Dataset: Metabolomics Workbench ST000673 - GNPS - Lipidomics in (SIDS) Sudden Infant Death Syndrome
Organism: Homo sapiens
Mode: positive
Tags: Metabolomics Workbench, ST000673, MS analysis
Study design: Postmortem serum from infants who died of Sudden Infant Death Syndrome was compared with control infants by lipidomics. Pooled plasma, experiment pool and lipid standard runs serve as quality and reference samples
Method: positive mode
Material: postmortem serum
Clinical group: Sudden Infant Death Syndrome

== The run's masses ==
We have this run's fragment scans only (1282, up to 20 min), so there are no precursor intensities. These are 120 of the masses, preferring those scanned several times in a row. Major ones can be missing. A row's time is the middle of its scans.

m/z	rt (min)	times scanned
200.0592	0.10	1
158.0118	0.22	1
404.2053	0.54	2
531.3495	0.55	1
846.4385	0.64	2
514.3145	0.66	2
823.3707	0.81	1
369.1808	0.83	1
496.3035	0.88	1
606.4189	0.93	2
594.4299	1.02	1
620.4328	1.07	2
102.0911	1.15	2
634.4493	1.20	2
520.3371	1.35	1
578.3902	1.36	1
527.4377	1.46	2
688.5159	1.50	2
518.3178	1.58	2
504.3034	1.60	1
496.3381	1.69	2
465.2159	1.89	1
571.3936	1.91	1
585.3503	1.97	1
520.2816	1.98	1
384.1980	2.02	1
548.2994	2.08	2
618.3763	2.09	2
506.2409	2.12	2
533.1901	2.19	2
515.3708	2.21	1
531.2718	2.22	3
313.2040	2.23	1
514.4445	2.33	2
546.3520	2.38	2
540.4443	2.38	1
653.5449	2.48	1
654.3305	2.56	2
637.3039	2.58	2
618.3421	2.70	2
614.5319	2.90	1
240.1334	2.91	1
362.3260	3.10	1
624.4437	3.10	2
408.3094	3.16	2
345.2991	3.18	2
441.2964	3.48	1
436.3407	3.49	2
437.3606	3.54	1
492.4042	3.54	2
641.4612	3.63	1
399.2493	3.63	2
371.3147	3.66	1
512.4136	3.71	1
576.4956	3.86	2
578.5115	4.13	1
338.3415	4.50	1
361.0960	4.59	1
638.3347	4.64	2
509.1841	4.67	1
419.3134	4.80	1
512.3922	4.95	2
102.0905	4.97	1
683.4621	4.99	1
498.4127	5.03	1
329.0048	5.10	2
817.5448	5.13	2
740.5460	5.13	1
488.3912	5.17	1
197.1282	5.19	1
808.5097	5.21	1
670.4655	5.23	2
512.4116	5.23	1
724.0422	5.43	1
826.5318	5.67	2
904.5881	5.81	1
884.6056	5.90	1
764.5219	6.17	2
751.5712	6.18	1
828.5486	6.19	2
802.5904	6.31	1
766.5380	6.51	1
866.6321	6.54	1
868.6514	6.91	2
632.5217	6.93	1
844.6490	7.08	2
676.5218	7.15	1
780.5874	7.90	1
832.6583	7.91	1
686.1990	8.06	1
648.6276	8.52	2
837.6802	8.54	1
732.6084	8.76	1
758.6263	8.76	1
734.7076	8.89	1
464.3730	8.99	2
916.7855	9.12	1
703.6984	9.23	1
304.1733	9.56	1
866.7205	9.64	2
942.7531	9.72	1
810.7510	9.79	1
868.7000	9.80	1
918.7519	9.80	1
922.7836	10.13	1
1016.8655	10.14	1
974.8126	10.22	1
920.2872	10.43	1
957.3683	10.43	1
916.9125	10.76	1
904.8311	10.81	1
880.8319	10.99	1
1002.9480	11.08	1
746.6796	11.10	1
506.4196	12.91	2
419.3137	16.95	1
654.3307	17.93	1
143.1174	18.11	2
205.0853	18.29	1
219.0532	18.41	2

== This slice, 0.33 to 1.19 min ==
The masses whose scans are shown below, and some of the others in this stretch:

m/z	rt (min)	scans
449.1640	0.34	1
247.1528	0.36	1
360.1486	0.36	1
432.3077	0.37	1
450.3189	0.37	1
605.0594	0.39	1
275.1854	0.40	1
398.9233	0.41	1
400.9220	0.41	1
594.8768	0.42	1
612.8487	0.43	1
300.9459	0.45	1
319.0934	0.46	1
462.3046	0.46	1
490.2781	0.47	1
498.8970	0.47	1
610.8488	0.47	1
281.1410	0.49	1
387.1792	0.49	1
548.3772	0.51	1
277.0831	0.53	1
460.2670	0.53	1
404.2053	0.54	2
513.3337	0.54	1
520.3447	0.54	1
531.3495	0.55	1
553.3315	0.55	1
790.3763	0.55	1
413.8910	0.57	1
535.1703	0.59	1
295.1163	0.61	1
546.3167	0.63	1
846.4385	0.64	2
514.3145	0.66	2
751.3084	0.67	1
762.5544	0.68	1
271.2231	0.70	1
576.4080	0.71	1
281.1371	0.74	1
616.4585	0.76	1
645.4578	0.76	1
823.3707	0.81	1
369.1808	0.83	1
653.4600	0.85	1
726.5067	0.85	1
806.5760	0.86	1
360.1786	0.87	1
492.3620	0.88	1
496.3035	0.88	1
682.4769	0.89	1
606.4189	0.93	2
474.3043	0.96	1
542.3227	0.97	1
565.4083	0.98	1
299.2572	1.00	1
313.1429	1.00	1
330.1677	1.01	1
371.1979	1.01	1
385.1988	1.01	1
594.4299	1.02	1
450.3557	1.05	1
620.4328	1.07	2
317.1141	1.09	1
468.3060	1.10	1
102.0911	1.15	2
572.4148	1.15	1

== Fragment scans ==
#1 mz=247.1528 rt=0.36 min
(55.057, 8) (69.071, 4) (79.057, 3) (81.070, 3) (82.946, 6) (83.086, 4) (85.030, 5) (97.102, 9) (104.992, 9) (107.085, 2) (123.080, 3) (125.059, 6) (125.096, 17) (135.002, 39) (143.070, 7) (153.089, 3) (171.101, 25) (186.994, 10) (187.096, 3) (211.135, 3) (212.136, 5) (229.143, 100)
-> Likely formula C12H22O5 ([M+H]+, ion C12H23O5+). Estimated probability 0.97.
Peak formulas, by exact mass: m/z 97.102 C7H13+; m/z 125.059 C7H9O2+; m/z 125.096 C8H13O+; m/z 143.070 C7H11O3+; m/z 171.101 C9H15O3+ (C3H8O2 lost); m/z 229.143 C12H21O4+ (H2O lost)
Structure candidates for C12H22O5 [M+H]+, most likely first: 9-(3-hydroxypropoxy)-9-oxononanoic acid, O=C(O)CCCCCCCC(=O)OCCCO (40%); 9-(2-hydroxypropoxy)-9-oxononanoic acid, CC(O)COC(=O)CCCCCCCC(=O)O (10%); 9-(2-methoxyethoxy)-9-oxononanoic acid, COCCOC(=O)CCCCCCCC(=O)O (3%); none of these (47%)

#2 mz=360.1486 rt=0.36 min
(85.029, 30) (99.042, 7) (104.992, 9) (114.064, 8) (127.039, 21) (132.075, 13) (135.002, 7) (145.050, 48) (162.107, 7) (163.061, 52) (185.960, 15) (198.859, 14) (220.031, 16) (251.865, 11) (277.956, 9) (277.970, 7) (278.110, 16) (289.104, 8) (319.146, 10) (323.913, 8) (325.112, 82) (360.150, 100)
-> Composition C12H26NO11+; not identified further. Estimated probability 0.99.
Peak formulas, by exact mass: m/z 85.029 C4H5O2+; m/z 127.039 C6H7O3+; m/z 145.050 C6H9O4+; m/z 325.112 C12H21O10+ (H2O + NH3 lost); m/z 360.150 C12H26NO11+ (precursor)

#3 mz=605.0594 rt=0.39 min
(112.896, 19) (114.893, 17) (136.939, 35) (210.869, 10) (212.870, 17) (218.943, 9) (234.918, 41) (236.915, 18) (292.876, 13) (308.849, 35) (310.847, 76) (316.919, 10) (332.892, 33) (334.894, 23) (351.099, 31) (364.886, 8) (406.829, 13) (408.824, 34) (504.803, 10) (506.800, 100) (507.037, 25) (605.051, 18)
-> Reads as inorganic or metal-containing ion. Estimated probability 0.80.

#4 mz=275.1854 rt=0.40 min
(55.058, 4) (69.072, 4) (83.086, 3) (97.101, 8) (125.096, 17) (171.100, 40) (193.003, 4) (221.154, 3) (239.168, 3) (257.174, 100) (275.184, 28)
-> Likely formula C14H26O5 ([M+H]+, ion C14H27O5+). Estimated probability 0.96. Likely class: Hydroxy acids and derivatives.
Peak formulas, by exact mass: m/z 97.101 C7H13+; m/z 125.096 C8H13O+; m/z 171.100 C9H15O3+; m/z 257.174 C14H25O4+ (H2O lost); m/z 275.184 C14H27O5+ (precursor)

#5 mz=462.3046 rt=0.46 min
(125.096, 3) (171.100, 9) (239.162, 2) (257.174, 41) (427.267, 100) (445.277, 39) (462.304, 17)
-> Likely formula C23H40O8 ([M+NH4]+, ion C23H44NO8+). Estimated probability 0.99.
Peak formulas, by exact mass: m/z 171.100 C9H15O3+; m/z 257.174 C14H25O4+; m/z 427.267 C23H39O7+ (H2O + NH3 lost); m/z 445.277 C23H41O8+ (NH3 lost); m/z 462.304 C23H44NO8+ (precursor)
Structure candidates for C23H40O8 [M+NH4]+, most likely first: CC(C)(COC(=O)CCCCCCCC(=O)O)COC(=O)CCCCCCCC(=O)O (in silico) (7%); O=C(O)CCCCCCCC(=O)OCCCCCOC(=O)CCCCCCCC(=O)O (in silico) (7%); none of these (86%)

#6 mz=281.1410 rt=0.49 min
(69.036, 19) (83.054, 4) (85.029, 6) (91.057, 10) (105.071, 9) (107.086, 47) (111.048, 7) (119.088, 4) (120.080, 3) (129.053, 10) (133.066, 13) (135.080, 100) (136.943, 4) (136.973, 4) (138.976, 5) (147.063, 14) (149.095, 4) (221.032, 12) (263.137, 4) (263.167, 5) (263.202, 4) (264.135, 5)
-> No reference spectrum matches. Tentative formulas, best first: C12H25O5S+ 0.29. Fragments with one fitting formula: 107.086 C8H11+, 105.071 C8H9+.

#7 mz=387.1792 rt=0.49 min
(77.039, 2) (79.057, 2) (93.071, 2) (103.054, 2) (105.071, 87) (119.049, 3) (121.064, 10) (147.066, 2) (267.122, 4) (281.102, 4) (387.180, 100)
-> Likely formula C22H26O6 ([M+H]+, ion C22H27O6+). Estimated probability 0.90.
Peak formulas, by exact mass: m/z 105.071 C8H9+; m/z 121.064 C8H9O+; m/z 267.122 C14H19O5+; m/z 281.102 C14H17O6+; m/z 387.180 C22H27O6+ (precursor)
Structure candidates for C22H26O6 [M+H]+, most likely first: Cc1ccc(C2OC3COC(c4ccc(C)cc4)OC3C(C(O)CO)O2)cc1 (51%); Cc1ccc(C2OCC(C3OC(c4ccc(C)cc4)OC3C(O)CO)O2)cc1 (5%); Cc1ccc(C2OCC(C(O)C(O)C3COC(c4ccc(C)cc4)O3)O2)cc1 (4%); none of these (40%)

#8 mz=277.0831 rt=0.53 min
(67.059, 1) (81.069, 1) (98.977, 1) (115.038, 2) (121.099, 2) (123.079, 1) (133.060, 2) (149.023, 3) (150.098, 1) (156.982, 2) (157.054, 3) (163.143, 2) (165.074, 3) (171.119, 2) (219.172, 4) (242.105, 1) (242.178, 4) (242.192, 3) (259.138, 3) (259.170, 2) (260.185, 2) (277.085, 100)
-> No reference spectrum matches. Formula: undetermined. Fragments with one fitting formula: 81.069 C6H9+.

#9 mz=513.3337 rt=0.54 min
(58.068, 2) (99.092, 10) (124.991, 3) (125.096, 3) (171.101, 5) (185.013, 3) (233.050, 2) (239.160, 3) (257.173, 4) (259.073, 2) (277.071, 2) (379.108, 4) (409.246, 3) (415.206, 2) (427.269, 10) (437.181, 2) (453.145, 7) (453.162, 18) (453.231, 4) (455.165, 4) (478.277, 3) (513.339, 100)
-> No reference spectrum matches. Formula: undetermined. Fragments with one fitting formula: 99.092 C5H11N2+.

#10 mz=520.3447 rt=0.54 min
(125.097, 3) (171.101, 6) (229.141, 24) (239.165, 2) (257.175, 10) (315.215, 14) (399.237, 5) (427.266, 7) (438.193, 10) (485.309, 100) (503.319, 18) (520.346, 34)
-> Likely formula C26H46O9 ([M+NH4]+, ion C26H50NO9+). Estimated probability 0.97. Likely class: Hydroxy acids and derivatives.
Peak formulas, by exact mass: m/z 171.101 C9H15O3+; m/z 257.175 C14H25O4+; m/z 315.215 C17H31O5+; m/z 485.309 C26H45O8+ (H2O + NH3 lost); m/z 503.319 C26H47O9+ (NH3 lost); m/z 520.346 C26H50NO9+ (precursor)
Structure candidates for C26H46O9 [M+NH4]+, most likely first: O=C(O)CCCCCCCC(=O)OCCCCCOC(=O)CCCCCCCC(=O)OCCCO (in silico) (15%); none of these (85%)

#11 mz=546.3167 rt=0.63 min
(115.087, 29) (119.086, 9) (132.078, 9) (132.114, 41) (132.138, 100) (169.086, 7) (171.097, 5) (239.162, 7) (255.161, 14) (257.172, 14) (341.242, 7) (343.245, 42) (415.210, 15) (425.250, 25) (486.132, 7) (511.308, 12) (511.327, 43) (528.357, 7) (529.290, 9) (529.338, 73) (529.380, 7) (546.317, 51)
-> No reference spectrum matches. Formula: undetermined. Fragments with one fitting formula: 132.138 C7H18NO+, 132.114 C5H14N3O+, 119.086 C9H11+, 115.087 C5H11N2O+.

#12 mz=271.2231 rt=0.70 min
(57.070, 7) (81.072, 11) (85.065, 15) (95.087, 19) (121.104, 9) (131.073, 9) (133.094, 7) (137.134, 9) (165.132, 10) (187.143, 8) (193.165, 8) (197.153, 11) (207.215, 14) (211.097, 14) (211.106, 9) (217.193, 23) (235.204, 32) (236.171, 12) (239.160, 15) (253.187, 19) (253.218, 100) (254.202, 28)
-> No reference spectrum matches. Formula: undetermined. Losses from the precursor: 3 H2O to 217.193. Fragments with one fitting formula: 57.070 C4H9+.

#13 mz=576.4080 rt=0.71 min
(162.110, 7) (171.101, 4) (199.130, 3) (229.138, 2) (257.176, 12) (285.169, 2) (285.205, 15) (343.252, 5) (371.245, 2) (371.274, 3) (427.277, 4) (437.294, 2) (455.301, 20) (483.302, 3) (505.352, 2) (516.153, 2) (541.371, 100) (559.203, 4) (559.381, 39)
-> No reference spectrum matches. Formula: undetermined. Losses from the precursor: NH3 to 559.381, H2O + NH3 to 541.371.

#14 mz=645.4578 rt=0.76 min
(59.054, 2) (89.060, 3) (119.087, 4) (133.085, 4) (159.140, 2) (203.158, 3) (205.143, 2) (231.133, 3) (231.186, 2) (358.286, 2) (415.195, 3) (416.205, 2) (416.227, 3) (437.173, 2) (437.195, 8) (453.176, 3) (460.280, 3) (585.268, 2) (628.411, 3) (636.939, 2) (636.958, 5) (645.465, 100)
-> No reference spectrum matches. Formula: undetermined. Fragments with one fitting formula: 89.060 C4H9O2+.

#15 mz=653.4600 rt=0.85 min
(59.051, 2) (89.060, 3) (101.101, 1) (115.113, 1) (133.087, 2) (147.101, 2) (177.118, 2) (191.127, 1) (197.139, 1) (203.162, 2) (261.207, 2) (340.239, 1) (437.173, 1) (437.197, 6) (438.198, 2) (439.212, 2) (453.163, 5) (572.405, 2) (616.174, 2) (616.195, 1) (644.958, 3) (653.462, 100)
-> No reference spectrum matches. Formula: undetermined. Fragments with one fitting formula: 133.087 C6H13O3+, 89.060 C4H9O2+.

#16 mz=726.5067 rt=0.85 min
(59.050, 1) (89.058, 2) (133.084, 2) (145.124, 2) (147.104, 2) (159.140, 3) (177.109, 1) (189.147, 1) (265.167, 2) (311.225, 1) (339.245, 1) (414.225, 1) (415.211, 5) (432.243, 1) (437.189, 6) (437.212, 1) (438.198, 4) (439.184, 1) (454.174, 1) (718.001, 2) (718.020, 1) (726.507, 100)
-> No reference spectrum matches. Formula: undetermined. Fragments with one fitting formula: 59.050 C3H7O+.

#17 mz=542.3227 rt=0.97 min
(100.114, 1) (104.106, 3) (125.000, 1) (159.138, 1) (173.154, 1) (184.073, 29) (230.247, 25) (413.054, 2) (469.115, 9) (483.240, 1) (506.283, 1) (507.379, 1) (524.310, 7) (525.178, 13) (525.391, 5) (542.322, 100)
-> Lipid: LPC 20:5 (C28H48NO7P, [M+H]+). The chain is known only by its carbons and double bonds.
Peak formulas, by exact mass: m/z 104.106 C5H14NO+; m/z 184.073 C5H15NO4P+; m/z 230.247 C14H32NO+; m/z 542.322 C28H49NO7P+ (precursor)

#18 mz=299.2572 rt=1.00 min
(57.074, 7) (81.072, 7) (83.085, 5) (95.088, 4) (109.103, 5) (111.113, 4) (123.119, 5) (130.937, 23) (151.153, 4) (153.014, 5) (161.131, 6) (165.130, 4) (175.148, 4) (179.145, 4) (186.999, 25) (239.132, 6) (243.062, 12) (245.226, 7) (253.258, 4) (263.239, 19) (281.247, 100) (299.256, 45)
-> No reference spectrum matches. Tentative formulas, best first: C18H35O3+ 0.56. Under C18H35O3+: fragment formulas: 281.247 C18H33O2+, 245.226 C18H29+, 83.085 C6H11+. Losses from the precursor: H2O to 281.247.

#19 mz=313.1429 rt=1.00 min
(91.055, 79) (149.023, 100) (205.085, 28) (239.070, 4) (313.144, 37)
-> [M+H]+ of C19H20O4; probably Benzyl butyl phthalate, CCCCOC(=O)c1ccccc1C(=O)OCc1ccccc1 or a near isomer. Estimated probability 0.81. Likely class: Benzene and substituted derivatives.
Peak formulas, by exact mass: m/z 149.023 C8H5O3+; m/z 205.085 C12H13O3+; m/z 239.070 C15H11O3+ (C4H10O lost); m/z 313.144 C19H21O4+ (precursor)
Structure candidates for C19H20O4 [M+H]+, most likely first: Benzyl butyl phthalate, CCCCOC(=O)c1ccccc1C(=O)OCc1ccccc1 (45%); none of these (55%)

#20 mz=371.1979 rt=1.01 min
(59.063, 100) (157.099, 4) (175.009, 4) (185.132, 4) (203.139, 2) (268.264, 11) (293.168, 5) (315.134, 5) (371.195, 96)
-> Tentative composition C21H27N2O4+. This ion alone may not settle the call.

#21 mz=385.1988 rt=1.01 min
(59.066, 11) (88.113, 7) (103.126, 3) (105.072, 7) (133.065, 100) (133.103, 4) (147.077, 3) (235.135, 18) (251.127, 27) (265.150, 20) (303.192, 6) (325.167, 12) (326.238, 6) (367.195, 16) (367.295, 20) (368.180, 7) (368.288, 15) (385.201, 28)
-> Tentative composition C23H29O5+. A better scan would help confirm this. Estimated probability 0.63.
Peak formulas, by exact mass: m/z 133.065 C9H9O+; m/z 251.127 C14H19O4+; m/z 385.201 C23H29O5+ (precursor)

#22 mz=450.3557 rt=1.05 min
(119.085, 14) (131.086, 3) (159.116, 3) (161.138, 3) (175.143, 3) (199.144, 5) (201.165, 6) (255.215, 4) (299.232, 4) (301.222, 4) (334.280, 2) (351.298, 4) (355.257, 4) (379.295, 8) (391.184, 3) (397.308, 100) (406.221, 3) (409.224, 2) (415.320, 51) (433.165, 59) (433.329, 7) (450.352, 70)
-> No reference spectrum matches. Formula: undetermined. Losses from the precursor: H2O + NH3 to 415.320. Fragments with one fitting formula: 119.085 C9H11+.

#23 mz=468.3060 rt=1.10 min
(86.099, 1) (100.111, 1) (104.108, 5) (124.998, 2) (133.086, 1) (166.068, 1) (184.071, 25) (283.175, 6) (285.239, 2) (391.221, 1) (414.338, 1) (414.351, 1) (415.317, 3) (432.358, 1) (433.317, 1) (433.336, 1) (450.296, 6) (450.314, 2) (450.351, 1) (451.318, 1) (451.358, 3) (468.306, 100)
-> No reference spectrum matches. Formula: undetermined. Losses from the precursor: H2O to 450.296. Fragments with one fitting formula: 133.086 C6H13O3+, 104.108 C5H14NO+.

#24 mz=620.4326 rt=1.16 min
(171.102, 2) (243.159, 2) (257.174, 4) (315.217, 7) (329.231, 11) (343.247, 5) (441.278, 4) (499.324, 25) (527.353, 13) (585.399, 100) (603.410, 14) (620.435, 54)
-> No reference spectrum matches. Formula: undetermined. Losses from the precursor: NH3 to 603.410, H2O + NH3 to 585.399.

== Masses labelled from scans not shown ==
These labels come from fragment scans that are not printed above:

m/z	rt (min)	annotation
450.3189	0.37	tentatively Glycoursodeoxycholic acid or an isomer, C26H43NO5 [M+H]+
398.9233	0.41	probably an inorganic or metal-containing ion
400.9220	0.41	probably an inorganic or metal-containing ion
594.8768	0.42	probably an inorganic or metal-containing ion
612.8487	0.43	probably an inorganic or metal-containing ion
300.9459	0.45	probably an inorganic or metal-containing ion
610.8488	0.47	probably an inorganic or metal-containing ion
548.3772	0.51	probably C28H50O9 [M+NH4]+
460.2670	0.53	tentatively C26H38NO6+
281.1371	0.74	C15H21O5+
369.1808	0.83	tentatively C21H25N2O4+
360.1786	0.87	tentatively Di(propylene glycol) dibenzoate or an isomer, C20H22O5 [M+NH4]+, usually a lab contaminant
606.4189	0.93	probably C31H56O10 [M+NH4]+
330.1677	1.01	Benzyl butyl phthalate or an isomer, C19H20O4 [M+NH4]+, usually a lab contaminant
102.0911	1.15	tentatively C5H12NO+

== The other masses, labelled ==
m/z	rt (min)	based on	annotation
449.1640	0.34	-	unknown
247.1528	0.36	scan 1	probably C12H22O5 [M+H]+
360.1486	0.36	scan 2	C12H26NO11+
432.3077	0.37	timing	probably [M+H-H2O]+ of the molecule that gives 450.3189 (tentatively Glycoursodeoxycholic acid or an isomer)
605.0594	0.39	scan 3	probably an inorganic or metal-containing ion
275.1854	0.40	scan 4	probably C14H26O5 [M+H]+
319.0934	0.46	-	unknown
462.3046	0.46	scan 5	probably C23H40O8 [M+NH4]+
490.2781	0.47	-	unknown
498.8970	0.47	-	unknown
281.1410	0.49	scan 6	unknown
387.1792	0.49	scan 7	probably C22H26O6 [M+H]+
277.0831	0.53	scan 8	unknown
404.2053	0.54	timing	probably [M+NH4]+ of the molecule that gives 387.1792 (C22H26O6)
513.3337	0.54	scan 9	unknown
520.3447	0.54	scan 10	probably C26H46O9 [M+NH4]+
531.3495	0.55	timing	probably [M+H]+ of the molecule that gives 548.3772 (C28H50O9)
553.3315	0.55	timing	probably [M+Na]+ of the molecule that gives 548.3772 (C28H50O9)
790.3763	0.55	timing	probably [2M+NH4]+ of the molecule that gives 387.1792 (C22H26O6)
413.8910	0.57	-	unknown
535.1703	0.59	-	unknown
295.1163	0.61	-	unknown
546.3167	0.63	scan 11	unknown
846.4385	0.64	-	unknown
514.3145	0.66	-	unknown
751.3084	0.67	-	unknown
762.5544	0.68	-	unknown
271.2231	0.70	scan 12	unknown
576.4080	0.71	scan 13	unknown
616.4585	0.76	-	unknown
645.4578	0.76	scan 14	unknown
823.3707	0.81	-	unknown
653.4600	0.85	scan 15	unknown
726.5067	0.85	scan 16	unknown
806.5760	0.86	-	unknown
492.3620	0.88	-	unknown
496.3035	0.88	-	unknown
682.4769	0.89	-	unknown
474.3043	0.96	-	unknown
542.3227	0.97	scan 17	LPC 20:5, C28H48NO7P [M+H]+
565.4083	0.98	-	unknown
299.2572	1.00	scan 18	unknown
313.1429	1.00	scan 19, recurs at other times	likely Benzyl butyl phthalate or an isomer, C19H20O4 [M+H]+, usually a lab contaminant (perhaps background, or a peak's tail)
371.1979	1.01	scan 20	tentatively C21H27N2O4+
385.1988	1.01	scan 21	tentatively C23H29O5+
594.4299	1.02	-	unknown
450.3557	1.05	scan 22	unknown
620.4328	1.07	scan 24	unknown
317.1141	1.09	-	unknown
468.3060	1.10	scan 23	unknown
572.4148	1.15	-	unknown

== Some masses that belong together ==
- At 0.37 min, 2 masses probably come from one molecule, tentatively Glycoursodeoxycholic acid or an isomer (C26H43NO5): 450.3189 [M+H]+ and 432.3077 [M+H-H2O]+.
- At 0.49 min, 3 masses probably come from one molecule, C22H26O6: 387.1792 [M+H]+, 404.2053 [M+NH4]+ and 790.3763 [2M+NH4]+.
- At 0.51 min, 3 masses probably come from one molecule, C28H50O9: 548.3772 [M+NH4]+, 531.3495 [M+H]+ and 553.3315 [M+Na]+.